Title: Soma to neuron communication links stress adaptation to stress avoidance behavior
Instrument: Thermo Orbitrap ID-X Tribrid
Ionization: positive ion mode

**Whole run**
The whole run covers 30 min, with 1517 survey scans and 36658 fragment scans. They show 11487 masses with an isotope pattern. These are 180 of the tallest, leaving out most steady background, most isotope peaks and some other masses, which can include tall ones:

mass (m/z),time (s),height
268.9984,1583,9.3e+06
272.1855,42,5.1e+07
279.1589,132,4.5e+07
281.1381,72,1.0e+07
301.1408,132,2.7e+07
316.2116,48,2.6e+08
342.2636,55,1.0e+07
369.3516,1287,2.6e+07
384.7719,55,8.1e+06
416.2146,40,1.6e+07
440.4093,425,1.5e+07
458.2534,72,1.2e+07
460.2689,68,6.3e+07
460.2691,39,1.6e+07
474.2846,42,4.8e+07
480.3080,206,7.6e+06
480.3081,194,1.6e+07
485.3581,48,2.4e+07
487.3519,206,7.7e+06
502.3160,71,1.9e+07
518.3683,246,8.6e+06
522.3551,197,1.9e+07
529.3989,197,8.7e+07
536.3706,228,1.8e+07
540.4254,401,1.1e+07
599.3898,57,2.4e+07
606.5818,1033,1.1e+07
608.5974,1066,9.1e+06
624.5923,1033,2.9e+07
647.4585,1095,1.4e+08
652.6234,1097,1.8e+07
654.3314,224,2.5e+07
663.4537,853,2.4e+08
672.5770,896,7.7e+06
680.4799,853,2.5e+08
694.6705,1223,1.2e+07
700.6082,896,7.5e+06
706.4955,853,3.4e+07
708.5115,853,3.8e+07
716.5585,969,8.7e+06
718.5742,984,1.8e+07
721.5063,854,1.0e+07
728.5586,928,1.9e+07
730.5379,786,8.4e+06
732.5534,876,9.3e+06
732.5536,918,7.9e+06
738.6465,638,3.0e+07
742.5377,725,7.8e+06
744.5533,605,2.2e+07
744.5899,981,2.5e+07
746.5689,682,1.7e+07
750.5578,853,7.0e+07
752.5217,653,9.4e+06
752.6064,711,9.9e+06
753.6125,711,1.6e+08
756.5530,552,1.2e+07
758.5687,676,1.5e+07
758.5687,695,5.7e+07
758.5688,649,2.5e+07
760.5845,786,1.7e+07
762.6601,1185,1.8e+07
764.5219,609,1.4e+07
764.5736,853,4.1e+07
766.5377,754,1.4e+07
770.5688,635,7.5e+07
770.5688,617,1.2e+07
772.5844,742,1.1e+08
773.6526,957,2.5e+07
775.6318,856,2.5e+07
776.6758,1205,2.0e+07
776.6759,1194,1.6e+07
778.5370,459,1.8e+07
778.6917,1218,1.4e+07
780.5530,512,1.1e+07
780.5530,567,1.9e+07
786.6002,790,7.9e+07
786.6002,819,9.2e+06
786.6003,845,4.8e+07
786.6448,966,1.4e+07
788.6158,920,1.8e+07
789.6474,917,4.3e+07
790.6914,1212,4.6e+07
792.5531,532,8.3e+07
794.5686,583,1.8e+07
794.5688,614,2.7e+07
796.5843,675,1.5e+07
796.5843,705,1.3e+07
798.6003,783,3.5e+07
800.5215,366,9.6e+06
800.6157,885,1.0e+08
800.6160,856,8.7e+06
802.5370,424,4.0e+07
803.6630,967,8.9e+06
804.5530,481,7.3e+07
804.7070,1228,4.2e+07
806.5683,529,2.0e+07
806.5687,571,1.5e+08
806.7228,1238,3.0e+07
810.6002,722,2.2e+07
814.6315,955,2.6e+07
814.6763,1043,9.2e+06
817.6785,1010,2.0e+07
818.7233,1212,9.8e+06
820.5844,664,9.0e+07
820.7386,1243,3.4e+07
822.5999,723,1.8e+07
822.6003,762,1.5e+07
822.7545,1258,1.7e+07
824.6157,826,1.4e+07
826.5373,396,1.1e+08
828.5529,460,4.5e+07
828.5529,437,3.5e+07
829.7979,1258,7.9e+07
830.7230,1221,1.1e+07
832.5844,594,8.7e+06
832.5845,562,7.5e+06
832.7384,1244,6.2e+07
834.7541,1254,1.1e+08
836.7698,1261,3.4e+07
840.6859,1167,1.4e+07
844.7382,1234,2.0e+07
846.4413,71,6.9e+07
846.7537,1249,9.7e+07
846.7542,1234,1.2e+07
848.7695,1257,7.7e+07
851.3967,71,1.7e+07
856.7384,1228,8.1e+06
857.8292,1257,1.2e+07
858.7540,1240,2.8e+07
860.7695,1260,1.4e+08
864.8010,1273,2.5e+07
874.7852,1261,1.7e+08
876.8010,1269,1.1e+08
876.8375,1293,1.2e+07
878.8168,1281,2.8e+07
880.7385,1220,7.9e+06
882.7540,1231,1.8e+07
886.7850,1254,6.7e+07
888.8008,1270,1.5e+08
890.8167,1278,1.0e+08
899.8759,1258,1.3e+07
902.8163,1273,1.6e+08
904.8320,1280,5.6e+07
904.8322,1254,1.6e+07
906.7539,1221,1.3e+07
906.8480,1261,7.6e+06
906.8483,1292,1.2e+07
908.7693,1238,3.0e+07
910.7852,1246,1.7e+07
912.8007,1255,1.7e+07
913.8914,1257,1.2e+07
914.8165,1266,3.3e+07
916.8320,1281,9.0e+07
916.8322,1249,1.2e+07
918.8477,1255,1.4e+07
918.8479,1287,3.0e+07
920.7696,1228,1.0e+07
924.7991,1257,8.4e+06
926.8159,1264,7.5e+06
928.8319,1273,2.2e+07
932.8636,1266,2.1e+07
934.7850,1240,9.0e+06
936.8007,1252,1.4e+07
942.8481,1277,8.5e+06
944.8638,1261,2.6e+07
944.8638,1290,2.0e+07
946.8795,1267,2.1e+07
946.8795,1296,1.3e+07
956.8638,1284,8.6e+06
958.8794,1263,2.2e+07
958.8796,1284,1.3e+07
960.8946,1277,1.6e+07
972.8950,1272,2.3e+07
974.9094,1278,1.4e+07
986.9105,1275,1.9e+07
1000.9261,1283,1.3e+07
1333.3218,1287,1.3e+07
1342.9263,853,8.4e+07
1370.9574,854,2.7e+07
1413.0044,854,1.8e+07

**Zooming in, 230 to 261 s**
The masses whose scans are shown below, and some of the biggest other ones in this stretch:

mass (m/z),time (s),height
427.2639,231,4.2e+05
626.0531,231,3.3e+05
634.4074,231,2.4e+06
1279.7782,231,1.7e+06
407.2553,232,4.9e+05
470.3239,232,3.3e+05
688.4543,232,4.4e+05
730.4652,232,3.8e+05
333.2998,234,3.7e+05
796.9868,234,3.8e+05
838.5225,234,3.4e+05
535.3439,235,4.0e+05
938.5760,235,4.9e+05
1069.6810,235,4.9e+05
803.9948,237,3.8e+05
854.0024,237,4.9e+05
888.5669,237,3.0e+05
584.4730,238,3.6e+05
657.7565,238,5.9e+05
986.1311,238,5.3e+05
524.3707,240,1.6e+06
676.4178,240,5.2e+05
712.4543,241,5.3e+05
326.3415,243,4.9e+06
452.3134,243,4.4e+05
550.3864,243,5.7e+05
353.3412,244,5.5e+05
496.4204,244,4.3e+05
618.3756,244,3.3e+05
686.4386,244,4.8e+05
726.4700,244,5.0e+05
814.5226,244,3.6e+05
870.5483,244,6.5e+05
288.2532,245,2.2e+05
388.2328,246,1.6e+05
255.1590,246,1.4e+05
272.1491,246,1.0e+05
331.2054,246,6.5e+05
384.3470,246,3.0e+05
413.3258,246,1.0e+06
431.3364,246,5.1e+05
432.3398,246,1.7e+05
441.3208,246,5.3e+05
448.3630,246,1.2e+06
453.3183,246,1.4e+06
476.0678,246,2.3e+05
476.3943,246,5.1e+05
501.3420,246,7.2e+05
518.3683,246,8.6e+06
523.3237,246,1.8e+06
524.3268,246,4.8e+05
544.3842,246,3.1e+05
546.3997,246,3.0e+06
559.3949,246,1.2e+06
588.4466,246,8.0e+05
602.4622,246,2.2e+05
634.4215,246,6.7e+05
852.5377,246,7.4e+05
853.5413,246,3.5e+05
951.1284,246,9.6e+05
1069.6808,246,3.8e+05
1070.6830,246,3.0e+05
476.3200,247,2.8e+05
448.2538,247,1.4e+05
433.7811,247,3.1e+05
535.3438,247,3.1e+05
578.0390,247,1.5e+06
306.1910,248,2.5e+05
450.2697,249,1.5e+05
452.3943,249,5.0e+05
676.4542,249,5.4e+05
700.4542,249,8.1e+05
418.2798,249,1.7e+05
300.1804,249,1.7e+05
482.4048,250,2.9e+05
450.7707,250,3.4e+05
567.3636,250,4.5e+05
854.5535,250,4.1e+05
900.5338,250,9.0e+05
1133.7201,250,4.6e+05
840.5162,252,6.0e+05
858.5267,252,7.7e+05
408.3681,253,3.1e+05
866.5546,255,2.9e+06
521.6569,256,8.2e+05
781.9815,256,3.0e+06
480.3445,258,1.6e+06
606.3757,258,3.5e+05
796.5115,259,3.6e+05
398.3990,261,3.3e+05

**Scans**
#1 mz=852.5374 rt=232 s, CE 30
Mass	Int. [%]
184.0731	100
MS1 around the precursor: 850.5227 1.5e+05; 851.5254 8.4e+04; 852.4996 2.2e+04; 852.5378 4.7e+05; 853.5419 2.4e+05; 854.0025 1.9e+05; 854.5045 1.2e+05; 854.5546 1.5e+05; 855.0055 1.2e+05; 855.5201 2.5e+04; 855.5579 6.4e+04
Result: Best ion formula, uncertain: C46H79NO11P+. Likely class: Glycerophospholipids.
Peaks:
184.0731 C5H15NO4P+

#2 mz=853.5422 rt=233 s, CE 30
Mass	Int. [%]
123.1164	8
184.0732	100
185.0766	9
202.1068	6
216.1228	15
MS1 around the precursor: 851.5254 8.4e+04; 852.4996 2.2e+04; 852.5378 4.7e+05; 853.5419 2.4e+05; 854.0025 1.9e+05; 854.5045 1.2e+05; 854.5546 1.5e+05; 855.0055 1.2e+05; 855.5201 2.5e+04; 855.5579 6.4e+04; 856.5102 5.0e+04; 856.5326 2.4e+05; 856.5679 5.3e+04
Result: Best ion formula, uncertain: C46H79NO11P+. The selected precursor is its M+1 isotope peak.

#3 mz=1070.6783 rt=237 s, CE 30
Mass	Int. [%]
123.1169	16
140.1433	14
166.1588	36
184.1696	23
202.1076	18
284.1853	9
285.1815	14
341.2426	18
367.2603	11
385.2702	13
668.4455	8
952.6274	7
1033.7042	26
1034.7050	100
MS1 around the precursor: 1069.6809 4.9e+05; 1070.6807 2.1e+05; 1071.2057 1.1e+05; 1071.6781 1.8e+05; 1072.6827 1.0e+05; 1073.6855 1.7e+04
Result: Low-mass fragments fit 166.1588 C11H20N+, 140.1433 C9H18N+, 123.1169 C9H15+.

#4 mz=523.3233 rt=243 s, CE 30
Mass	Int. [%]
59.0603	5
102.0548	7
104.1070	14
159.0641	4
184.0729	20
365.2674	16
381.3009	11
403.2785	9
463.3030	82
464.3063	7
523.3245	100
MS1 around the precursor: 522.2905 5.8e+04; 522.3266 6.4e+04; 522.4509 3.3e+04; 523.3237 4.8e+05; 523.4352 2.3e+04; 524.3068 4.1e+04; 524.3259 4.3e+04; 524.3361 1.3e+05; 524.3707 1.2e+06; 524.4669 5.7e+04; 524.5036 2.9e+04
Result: [M+Na]+ of C27H48O8; a weak lead is 2,3-diacetyloxypropyl 12-acetyloxyoctadecanoate, CCCCCCC(CCCCCCCCCCC(=O)OCC(COC(C)=O)OC(C)=O)OC(C)=O or something close to it.
Structure candidates for C27H48O8 [M+Na]+, most likely first:
0.23 2,3-diacetyloxypropyl 12-acetyloxyoctadecanoate, CCCCCCC(CCCCCCCCCCC(=O)OCC(COC(C)=O)OC(C)=O)OC(C)=O
0.09 2,3-diacetyloxypropyl 3-acetyloxyoctadecanoate, CCCCCCCCCCCCCCCC(CC(=O)OCC(COC(C)=O)OC(C)=O)OC(C)=O
0.05 2,3-diacetyloxypropyl 10-acetyloxyoctadecanoate, CCCCCCCCC(CCCCCCCCC(=O)OCC(COC(C)=O)OC(C)=O)OC(C)=O
0.05 2,3-diacetyloxypropyl 9-acetyloxyoctadecanoate, CCCCCCCCCC(CCCCCCCC(=O)OCC(COC(C)=O)OC(C)=O)OC(C)=O
0.05 CCCCCCCC(CCCCCCCCCC(=O)OCC(COC(C)=O)OC(C)=O)OC(C)=O
0.53 something else
Peaks:
523.3245 C27H48NaO8+ (precursor)
463.3030 C25H44NaO6+ loss of C2H4O2
365.2674 C22H37O4+
159.0641 C7H11O4+

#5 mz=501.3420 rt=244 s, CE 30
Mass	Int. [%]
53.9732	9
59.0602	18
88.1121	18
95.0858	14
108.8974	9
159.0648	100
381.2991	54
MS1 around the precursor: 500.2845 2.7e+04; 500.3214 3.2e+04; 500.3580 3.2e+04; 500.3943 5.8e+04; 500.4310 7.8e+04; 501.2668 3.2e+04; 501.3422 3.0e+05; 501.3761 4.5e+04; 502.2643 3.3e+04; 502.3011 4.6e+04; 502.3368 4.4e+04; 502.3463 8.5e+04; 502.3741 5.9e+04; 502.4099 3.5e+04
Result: Elutes with scan 4, and together they fit one molecule, C27H48O8, as [M+Na]+ there and [M+H]+ here. Going by this scan only: [M+H]+ of C27H48O8; a weak lead is 2,3-diacetyloxypropyl 9-acetyloxyoctadecanoate, CCCCCCCCCC(CCCCCCCC(=O)OCC(COC(C)=O)OC(C)=O)OC(C)=O or something close to it.
Peaks:
381.2991 C23H41O4+
159.0648 C7H11O4+
95.0858 C7H11+

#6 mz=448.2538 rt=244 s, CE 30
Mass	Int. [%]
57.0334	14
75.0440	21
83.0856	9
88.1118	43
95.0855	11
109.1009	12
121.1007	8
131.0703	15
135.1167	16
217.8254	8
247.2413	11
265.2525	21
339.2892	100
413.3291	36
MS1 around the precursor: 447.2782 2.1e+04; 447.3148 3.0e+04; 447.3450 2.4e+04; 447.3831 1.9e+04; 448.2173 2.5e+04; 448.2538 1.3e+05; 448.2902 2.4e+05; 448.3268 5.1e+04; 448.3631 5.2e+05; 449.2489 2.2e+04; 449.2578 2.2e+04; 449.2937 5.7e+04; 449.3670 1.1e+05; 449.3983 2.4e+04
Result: Low-mass fragments fit 135.1167 C10H15+, 131.0703 C6H11O3+, 121.1007 C9H13+, 109.1009 C8H13+, 95.0855 C7H11+, 88.1118 C5H14N+, 83.0856 C6H11+, 75.0440 C3H7O2+, 57.0334 C3H5O+. The spectrum may be mixed.

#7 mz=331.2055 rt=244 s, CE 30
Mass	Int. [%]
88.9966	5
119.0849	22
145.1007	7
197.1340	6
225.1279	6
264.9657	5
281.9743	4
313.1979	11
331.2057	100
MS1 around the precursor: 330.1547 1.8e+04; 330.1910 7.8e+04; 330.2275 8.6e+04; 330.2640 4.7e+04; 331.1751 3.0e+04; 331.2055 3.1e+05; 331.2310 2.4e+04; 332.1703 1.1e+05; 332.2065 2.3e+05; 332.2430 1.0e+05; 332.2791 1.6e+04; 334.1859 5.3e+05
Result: Low-mass fragments fit 145.1007 C11H13+, 119.0849 C9H11+.

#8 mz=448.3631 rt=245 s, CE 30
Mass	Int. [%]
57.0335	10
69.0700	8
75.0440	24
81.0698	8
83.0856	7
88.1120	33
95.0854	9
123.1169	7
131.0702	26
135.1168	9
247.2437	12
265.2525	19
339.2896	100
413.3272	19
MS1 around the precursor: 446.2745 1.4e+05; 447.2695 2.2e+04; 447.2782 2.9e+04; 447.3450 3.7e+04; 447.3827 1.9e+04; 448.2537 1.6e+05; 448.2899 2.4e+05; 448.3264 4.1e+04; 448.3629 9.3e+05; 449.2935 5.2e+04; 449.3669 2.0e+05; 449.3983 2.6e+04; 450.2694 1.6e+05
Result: Composition C24H50NO6+; not identified further. Likely class: Glycerolipids.
Peaks:
339.2896 C21H39O3+
135.1168 C10H15+
131.0702 C6H11O3+
123.1169 C9H15+
95.0854 C7H11+
83.0856 C6H11+
81.0698 C6H9+
75.0440 C3H7O2+
69.0700 C5H9+
57.0335 C3H5O+

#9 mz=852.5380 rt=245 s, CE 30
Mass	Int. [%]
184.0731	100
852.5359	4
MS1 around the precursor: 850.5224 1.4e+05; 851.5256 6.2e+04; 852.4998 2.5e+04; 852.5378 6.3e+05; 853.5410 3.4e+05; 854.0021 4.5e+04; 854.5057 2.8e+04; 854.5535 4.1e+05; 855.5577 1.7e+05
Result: Best ion formula, uncertain: C46H79NO11P+. Likely class: Glycerophospholipids.
Peaks:
852.5359 C46H79NO11P+ (precursor)
184.0731 C5H15NO4P+

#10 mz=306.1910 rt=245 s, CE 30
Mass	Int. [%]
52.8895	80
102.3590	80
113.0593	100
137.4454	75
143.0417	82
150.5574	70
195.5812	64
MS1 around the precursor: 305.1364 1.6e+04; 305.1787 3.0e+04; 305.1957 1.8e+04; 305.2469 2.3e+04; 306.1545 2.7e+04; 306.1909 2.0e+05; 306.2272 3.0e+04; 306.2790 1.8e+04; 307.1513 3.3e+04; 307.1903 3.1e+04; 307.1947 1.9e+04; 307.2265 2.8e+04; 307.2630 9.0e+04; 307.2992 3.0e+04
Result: Composition C14H28NO6+; not identified further. A better scan would help confirm this. Much of the strong signal is not assigned to this ion.

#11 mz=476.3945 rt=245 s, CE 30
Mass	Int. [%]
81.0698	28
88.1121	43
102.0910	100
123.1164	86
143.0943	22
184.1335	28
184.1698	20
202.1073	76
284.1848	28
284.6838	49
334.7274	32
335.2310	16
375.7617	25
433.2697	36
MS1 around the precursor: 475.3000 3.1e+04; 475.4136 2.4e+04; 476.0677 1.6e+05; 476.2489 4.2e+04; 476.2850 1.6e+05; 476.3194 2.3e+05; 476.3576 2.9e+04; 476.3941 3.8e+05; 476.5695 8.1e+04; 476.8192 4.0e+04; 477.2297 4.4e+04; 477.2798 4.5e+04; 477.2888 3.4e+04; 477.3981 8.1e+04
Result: Ranked ion formulas (unconfirmed): C26H54NO6+, score 0.70. Under C26H54NO6+: peaks explained: 202.1073 C9H16NO4+, 184.1698 C11H22NO+, 184.1335 C10H18NO2+, 123.1164 C9H15+, 81.0698 C6H9+. The spectrum may be mixed.

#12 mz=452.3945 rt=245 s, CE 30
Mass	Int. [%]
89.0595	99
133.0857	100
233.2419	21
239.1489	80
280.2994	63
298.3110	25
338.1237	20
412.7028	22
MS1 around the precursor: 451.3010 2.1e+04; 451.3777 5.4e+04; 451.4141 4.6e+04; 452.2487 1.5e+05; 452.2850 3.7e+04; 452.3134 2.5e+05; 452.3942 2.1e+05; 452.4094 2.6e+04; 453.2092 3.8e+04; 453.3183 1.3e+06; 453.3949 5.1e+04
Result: C24H54NO6+; most likely C24H50O6 as [M+NH4]+. No structure assigned. Likely class: Organooxygen compounds.
Peaks:
239.1489 C10H23O6+

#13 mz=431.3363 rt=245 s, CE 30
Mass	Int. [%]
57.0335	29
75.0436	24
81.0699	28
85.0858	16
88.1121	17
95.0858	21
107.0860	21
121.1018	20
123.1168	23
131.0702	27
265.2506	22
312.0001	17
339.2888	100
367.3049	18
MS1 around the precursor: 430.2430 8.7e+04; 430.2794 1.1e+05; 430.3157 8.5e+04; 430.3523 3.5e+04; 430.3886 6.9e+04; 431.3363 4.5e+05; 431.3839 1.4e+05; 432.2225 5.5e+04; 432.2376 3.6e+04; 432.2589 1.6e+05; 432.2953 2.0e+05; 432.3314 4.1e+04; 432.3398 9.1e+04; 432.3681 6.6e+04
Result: C24H47O6+; most likely C24H46O6 as [M+H]+. No structure assigned. Likely class: Glycerolipids.
Structure candidates for C24H46O6 [M+H]+, most likely first:
0.28 Diglyceryl monooleate, CCCCCCCCC=CCCCCCCCC(=O)OCC(O)COCC(O)CO
0.03 CCCCCCCCC=CCCCCCCCC(=O)OC(CO)COCC(O)CO
0.69 something else
Peaks:
339.2888 C21H39O3+ loss of C3H8O3
131.0702 C6H11O3+
123.1168 C9H15+
121.1018 C9H13+
107.0860 C8H11+
95.0858 C7H11+
81.0699 C6H9+
75.0436 C3H7O2+
57.0335 C3H5O+

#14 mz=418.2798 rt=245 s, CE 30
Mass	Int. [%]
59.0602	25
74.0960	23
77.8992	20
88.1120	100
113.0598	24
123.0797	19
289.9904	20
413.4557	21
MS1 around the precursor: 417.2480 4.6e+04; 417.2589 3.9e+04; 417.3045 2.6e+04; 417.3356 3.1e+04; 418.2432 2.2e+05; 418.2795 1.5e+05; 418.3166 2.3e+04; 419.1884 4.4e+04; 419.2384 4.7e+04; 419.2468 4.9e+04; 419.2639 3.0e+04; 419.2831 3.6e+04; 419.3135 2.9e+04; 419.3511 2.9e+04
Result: Composition C21H40NO7+; not identified further. A better scan would help confirm this. The spectrum may be mixed.
Peaks:
123.0797 C8H11O+
113.0598 C6H9O2+
88.1120 C5H14N+
74.0960 C4H12N+

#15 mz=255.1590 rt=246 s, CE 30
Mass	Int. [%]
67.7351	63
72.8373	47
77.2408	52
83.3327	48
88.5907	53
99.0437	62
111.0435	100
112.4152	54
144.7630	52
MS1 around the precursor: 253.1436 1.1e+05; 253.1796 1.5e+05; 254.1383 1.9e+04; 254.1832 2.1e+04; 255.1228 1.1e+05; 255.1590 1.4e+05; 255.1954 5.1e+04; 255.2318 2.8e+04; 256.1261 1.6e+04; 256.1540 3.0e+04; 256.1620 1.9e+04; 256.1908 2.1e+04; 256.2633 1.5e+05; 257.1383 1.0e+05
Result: Best ion formula, uncertain: C14H23O4+. Much of the strong signal is not assigned to this ion. The spectrum may be mixed.

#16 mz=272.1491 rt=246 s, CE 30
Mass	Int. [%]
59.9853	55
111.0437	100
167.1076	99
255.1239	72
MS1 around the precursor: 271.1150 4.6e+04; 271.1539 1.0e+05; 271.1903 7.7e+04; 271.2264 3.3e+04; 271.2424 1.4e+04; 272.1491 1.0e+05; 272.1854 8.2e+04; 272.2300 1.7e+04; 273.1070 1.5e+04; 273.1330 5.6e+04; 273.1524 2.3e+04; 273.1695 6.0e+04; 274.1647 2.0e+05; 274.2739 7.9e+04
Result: Composition C13H22NO5+; not identified further. A better scan would help confirm this.

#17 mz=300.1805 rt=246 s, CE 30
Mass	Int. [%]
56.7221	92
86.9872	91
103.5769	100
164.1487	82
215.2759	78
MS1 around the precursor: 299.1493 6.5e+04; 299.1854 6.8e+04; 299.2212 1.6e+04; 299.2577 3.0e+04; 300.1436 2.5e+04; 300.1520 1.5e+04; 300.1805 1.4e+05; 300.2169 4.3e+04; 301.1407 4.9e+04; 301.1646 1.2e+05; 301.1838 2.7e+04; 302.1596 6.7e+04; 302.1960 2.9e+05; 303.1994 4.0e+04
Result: Best ion formula, uncertain: C15H26NO5+. A better scan would help confirm this. Much of the strong signal is not assigned to this ion.

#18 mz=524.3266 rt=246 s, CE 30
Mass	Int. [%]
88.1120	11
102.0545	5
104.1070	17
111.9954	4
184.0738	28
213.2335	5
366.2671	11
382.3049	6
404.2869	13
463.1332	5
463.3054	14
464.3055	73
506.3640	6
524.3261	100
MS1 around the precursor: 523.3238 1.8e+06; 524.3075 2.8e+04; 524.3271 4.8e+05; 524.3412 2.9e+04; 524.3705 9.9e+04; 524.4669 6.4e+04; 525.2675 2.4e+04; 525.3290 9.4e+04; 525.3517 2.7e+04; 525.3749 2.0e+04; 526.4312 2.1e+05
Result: Precursor loses C2H4O2 to 464.3055. Low-mass fragments fit 104.1070 C5H14NO+, 102.0545 C4H8NO2+, 88.1120 C5H14N+.

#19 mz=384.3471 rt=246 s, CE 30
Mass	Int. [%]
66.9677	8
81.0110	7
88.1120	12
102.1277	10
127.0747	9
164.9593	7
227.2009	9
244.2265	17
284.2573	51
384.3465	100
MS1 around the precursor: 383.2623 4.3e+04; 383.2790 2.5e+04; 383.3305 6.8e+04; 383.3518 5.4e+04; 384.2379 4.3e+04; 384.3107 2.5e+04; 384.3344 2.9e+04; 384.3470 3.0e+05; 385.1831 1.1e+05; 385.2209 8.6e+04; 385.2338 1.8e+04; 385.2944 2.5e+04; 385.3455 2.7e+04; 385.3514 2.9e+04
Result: C23H46NO3+; most likely C23H45NO3 as [M+H]+. No structure assigned.
Peaks:
384.3465 C23H46NO3+ (precursor)
284.2573 C17H34NO2+
244.2265 C14H30NO2+
227.2009 C14H27O2+
127.0747 C7H11O2+
102.1277 C6H16N+
88.1120 C5H14N+

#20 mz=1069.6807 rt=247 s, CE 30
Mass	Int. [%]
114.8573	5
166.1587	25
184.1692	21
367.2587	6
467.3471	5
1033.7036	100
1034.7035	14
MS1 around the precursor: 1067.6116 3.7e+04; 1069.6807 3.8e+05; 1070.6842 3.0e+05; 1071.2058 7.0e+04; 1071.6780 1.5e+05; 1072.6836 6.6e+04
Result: Precursor loses HCl to 1033.7036. Low-mass fragments fit 166.1587 C11H20N+.

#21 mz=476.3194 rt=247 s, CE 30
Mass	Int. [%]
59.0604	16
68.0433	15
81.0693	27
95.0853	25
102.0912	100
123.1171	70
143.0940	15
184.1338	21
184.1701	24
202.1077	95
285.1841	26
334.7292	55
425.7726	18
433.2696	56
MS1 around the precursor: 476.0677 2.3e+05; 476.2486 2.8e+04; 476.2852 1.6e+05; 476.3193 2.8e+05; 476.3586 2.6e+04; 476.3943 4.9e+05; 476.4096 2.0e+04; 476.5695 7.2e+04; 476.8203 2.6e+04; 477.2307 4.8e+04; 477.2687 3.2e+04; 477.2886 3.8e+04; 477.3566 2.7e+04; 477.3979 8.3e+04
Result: Low-mass fragments fit 102.0912 C5H12NO+, 95.0853 C7H11+, 81.0693 C6H9+, 59.0604 C2H7N2+. The spectrum may be mixed.

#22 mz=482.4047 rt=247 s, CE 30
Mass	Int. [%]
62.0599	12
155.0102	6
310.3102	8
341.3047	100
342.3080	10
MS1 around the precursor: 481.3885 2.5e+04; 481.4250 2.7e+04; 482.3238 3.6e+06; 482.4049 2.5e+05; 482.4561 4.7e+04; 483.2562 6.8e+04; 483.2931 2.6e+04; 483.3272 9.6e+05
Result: Composition C25H56NO7+; not identified further. A better scan would help confirm this. Much of the strong signal is not assigned to this ion. The spectrum may be mixed.

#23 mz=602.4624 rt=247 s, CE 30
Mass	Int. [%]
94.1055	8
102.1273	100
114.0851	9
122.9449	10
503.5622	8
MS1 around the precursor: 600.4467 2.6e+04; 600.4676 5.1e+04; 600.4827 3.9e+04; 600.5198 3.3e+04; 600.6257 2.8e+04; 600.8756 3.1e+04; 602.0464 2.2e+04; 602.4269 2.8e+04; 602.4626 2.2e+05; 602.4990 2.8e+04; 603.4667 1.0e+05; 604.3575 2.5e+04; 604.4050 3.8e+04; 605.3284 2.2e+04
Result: Ranked ion formulas (unconfirmed): C33H64NO8+, score 0.35. Low-mass fragments fit 102.1273 C6H16N+.

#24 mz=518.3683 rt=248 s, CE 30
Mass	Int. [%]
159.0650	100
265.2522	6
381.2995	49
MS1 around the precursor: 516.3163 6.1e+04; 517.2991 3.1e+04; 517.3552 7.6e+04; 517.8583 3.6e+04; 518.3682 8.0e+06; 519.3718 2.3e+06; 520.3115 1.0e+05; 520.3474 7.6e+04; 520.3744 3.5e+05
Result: Appears at about the same time as scan 4, and together they fit one molecule, C27H48O8, as [M+Na]+ there and [M+NH4]+ here. That would make the ion C27H52NO8+.
Peaks:
381.2995 C23H41O4+
265.2522 C18H33O+
159.0650 C7H11O4+

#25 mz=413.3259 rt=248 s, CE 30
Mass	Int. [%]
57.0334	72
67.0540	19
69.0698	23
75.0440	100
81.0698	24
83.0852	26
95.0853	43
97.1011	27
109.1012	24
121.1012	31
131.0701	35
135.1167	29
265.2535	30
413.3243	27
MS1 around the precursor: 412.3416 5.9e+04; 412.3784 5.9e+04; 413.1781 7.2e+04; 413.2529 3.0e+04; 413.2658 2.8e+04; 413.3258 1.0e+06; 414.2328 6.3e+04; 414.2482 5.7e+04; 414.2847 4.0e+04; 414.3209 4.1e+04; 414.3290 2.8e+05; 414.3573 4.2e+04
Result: Composition C24H45O5+; not identified further.
Peaks:
413.3243 C24H45O5+ (precursor)
135.1167 C10H15+
131.0701 C6H11O3+
121.1012 C9H13+
109.1012 C8H13+
97.1011 C7H13+
95.0853 C7H11+
83.0852 C6H11+
81.0698 C6H9+
75.0440 C3H7O2+
69.0698 C5H9+
67.0540 C5H7+
57.0334 C3H5O+

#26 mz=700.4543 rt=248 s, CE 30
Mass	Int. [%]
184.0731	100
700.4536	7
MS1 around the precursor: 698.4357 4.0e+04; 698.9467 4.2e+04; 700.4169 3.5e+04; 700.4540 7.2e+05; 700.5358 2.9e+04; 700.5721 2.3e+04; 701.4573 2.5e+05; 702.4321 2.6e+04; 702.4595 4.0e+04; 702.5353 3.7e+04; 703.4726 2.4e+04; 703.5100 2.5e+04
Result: Probably PS 31:2, C37H68NO10P, as [M+H-H2O]+. A better scan would help confirm this.
Peaks:
700.4536 C37H67NO9P+ (precursor)
184.0731 C5H15NO4P+

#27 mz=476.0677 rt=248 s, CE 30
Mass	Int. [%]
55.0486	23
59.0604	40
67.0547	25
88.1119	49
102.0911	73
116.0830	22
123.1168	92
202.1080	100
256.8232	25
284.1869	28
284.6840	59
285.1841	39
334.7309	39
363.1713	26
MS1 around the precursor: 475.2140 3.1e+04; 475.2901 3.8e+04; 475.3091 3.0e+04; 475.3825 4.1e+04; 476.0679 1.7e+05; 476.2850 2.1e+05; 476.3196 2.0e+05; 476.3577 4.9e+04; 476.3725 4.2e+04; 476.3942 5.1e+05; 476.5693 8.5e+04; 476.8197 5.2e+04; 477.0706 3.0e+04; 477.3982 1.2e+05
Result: Low-mass fragments fit 123.1168 C9H15+, 102.0911 C5H12NO+, 88.1119 C5H14N+, 59.0604 C2H7N2+. The spectrum may be mixed.

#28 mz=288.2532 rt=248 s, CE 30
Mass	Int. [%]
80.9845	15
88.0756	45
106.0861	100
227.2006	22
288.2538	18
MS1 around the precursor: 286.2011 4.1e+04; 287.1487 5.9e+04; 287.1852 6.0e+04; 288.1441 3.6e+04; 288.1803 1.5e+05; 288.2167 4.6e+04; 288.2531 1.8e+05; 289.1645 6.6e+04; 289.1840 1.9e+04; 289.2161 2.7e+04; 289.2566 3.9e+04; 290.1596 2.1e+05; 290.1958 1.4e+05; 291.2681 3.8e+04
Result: [M+H]+ of C16H33NO3: Lauryl diethanolamide, CCCCCCCCCCCC(=O)N(CCO)CCO, or an isomer much like it. Likely class: Fatty Acyls.
Structure candidates for C16H33NO3 [M+H]+, most likely first:
0.16 Lauryl diethanolamide, CCCCCCCCCCCC(=O)N(CCO)CCO
0.84 something else
Peaks:
288.2538 C16H34NO3+ (precursor)
227.2006 C14H27O2+ loss of C2H7NO
106.0861 C4H12NO2+
88.0756 C4H10NO+

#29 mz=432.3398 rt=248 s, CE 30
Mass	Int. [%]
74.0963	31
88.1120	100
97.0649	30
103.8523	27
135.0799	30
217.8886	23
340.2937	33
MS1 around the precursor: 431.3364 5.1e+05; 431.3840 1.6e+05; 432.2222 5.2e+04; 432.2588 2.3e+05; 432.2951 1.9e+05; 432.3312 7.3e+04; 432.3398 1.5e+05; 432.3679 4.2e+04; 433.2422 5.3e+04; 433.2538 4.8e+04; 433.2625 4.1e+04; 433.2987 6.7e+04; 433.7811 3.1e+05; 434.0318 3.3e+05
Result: Composition C24H47O6+; not identified further. The selected precursor is its M+1 isotope peak. The spectrum may be mixed.

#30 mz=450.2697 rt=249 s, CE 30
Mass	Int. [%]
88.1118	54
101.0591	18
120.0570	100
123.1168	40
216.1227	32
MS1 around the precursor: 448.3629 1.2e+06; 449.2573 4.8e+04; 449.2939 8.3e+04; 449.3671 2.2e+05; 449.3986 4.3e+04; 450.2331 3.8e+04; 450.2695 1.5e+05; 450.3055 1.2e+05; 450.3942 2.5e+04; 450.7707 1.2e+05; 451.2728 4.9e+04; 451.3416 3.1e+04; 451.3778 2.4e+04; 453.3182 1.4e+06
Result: Ranked ion formulas (unconfirmed): C21H40NO9+, score 0.75. Under C21H40NO9+: fragment formulas: 216.1227 C10H18NO4+, 123.1168 C9H15+, 101.0591 C5H9O2+. The spectrum may be mixed.

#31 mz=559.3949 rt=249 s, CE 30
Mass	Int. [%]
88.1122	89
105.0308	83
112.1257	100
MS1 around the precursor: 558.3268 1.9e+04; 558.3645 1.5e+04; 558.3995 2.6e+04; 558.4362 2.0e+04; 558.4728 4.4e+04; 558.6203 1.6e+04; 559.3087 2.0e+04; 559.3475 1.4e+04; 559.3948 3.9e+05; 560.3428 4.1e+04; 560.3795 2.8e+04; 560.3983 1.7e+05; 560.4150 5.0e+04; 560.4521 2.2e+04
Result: Composition C29H55N2O8+; not identified further. Another ion of the same compound would help confirm this.

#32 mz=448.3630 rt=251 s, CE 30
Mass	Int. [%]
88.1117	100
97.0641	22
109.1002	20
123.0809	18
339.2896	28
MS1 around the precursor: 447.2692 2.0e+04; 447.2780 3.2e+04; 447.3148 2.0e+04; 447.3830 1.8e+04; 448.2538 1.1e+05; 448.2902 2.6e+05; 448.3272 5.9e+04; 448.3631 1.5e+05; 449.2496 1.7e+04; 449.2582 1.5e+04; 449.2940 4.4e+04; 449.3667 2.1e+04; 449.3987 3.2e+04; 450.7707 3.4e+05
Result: Composition C24H50NO6+; not identified further.
Peaks:
339.2896 C21H39O3+
123.0809 C8H11O+
109.1002 C8H13+
97.0641 C6H9O+
88.1117 C5H14N+

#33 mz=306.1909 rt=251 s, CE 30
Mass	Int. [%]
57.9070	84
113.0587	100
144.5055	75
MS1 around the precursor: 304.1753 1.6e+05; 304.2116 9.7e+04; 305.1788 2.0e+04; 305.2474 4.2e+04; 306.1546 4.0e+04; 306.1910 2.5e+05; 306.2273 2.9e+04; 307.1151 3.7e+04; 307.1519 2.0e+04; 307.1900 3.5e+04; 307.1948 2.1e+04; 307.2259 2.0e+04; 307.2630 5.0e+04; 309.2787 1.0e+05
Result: Best ion formula, uncertain: C14H28NO6+. A better scan would help confirm this. Much of the strong signal is not assigned to this ion.

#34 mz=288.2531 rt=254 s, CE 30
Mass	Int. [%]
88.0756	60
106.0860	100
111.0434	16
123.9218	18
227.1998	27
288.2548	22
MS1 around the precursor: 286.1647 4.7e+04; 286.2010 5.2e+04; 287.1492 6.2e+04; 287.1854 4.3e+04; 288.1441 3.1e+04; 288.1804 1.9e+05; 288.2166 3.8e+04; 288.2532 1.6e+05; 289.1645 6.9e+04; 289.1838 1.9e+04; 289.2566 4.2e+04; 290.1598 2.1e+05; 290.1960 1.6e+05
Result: [M+H]+ of C16H33NO3: Lauryl diethanolamide, CCCCCCCCCCCC(=O)N(CCO)CCO, or an isomer much like it.
Structure candidates for C16H33NO3 [M+H]+, most likely first:
0.16 Lauryl diethanolamide, CCCCCCCCCCCC(=O)N(CCO)CCO
0.84 something else
Peaks:
288.2548 C16H34NO3+ (precursor)
227.1998 C14H27O2+ loss of C2H7NO
111.0434 C6H7O2+
106.0860 C4H12NO2+
88.0756 C4H10NO+

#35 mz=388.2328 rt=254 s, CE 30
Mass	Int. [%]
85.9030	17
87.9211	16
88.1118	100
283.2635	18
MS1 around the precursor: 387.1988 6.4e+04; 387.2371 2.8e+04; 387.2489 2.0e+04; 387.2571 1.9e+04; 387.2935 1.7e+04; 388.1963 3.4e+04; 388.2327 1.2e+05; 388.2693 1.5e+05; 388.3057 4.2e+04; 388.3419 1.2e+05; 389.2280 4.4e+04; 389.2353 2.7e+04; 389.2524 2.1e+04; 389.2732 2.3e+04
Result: Best ion formula, uncertain: C19H34NO7+. Another ion of the same compound would help confirm this. The spectrum may be mixed.
Peaks:
88.1118 C5H14N+

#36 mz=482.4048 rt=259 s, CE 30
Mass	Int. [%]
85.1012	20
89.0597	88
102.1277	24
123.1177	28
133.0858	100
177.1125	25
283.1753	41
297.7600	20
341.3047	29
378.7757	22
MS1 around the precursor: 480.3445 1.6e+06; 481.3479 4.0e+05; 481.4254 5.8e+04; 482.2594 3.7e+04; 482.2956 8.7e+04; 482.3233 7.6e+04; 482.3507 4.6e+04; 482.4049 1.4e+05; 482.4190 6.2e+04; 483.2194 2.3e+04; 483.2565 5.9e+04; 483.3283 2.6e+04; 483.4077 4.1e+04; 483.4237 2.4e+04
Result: Composition C25H56NO7+; not identified further.
Peaks:
283.1753 C12H27O7+
85.1012 C6H13+

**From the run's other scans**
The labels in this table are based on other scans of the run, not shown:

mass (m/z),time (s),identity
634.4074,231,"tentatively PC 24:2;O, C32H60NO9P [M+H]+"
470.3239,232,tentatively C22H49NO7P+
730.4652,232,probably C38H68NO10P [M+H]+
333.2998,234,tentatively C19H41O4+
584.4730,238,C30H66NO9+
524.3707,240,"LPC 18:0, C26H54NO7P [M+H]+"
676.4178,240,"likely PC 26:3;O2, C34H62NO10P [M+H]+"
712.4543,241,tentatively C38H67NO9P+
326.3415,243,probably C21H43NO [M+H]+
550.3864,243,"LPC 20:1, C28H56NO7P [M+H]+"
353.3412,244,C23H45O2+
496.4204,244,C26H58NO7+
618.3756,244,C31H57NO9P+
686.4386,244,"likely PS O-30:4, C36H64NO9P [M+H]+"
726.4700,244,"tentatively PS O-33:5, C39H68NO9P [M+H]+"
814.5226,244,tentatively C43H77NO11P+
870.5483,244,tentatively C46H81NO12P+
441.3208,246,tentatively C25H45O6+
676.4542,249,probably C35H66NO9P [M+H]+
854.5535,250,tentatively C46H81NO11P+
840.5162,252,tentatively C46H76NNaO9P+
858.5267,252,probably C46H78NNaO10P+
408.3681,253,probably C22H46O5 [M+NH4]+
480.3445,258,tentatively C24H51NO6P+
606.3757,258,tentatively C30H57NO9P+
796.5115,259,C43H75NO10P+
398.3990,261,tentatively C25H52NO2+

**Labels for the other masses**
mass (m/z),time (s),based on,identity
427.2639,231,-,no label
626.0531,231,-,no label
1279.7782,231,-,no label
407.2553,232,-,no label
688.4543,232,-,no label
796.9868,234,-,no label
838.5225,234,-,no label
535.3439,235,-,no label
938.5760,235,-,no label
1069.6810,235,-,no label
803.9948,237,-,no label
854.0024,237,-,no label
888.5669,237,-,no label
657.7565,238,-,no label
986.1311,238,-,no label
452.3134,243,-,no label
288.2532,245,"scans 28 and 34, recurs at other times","Lauryl diethanolamide or an isomer, C16H33NO3 [M+H]+, usually a lab contaminant (perhaps background, or a peak's tail)"
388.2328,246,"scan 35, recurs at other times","tentatively C19H34NO7+ (the spectrum may be mixed) (perhaps background, or a peak's tail)"
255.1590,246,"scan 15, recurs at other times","tentatively C14H23O4+ (the spectrum may be mixed) (perhaps background, or a peak's tail)"
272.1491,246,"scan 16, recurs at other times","probably C13H22NO5+ (perhaps background, or a peak's tail)"
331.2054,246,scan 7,no label
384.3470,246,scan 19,probably C23H45NO3 [M+H]+
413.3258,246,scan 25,C24H45O5+
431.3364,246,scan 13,probably C24H46O6 [M+H]+
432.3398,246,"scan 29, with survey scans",probably an isotope peak of 431.3364
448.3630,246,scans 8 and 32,C24H50NO6+
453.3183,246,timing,probably [M+Na]+ of the molecule that gives 431.3364 (C24H46O6)
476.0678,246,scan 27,no label
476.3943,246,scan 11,no label
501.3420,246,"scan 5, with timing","tentatively 2,3-diacetyloxypropyl 9-acetyloxyoctadecanoate or an isomer, C27H48O8 [M+H]+, though it may just be [M+H]+ of the molecule that gives 523.3237 (C27H48O8)"
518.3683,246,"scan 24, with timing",probably [M+NH4]+ of the molecule that gives 523.3237 (C27H48O8)
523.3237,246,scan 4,"tentatively 2,3-diacetyloxypropyl 12-acetyloxyoctadecanoate or an isomer, C27H48O8 [M+Na]+"
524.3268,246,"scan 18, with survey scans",probably an isotope peak of 523.3237
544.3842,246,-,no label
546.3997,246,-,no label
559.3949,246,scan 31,probably C29H55N2O8+
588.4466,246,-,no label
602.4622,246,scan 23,no label
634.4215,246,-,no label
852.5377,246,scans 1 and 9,tentatively C46H79NO11P+
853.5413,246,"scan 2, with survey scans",probably an isotope peak of 852.5377
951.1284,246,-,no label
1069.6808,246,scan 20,no label
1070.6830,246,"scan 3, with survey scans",probably an isotope peak of 1069.6808
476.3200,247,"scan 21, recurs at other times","no label (perhaps background, or a peak's tail)"
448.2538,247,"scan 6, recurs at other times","no label (perhaps background, or a peak's tail)"
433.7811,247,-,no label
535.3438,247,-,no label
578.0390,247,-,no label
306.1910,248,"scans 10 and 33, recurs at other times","probably C14H28NO6+ (the spectrum may be mixed) (perhaps background, or a peak's tail)"
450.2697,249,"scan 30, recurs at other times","no label (perhaps background, or a peak's tail)"
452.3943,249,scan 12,probably C24H50O6 [M+NH4]+
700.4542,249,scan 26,"likely PS 31:2, C37H68NO10P [M+H-H2O]+"
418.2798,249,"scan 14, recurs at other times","probably C21H40NO7+ (the spectrum may be mixed) (perhaps background, or a peak's tail)"
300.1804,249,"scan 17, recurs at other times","tentatively C15H26NO5+ (the spectrum may be mixed) (perhaps background, or a peak's tail)"
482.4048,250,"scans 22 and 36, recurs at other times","probably C25H56NO7+ (the spectrum may be mixed) (perhaps background, or a peak's tail)"
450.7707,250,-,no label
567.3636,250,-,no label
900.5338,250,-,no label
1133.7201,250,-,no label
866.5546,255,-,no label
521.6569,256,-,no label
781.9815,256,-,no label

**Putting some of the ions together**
- At 246 s, 2 masses probably come from one molecule, tentatively 2,3-diacetyloxypropyl 12-acetyloxyoctadecanoate or an isomer (C27H48O8): 523.3237 [M+Na]+ and 518.3683 [M+NH4]+.
- At 246 s, 2 masses probably come from one molecule, C24H46O6: 431.3364 [M+H]+ and 453.3183 [M+Na]+.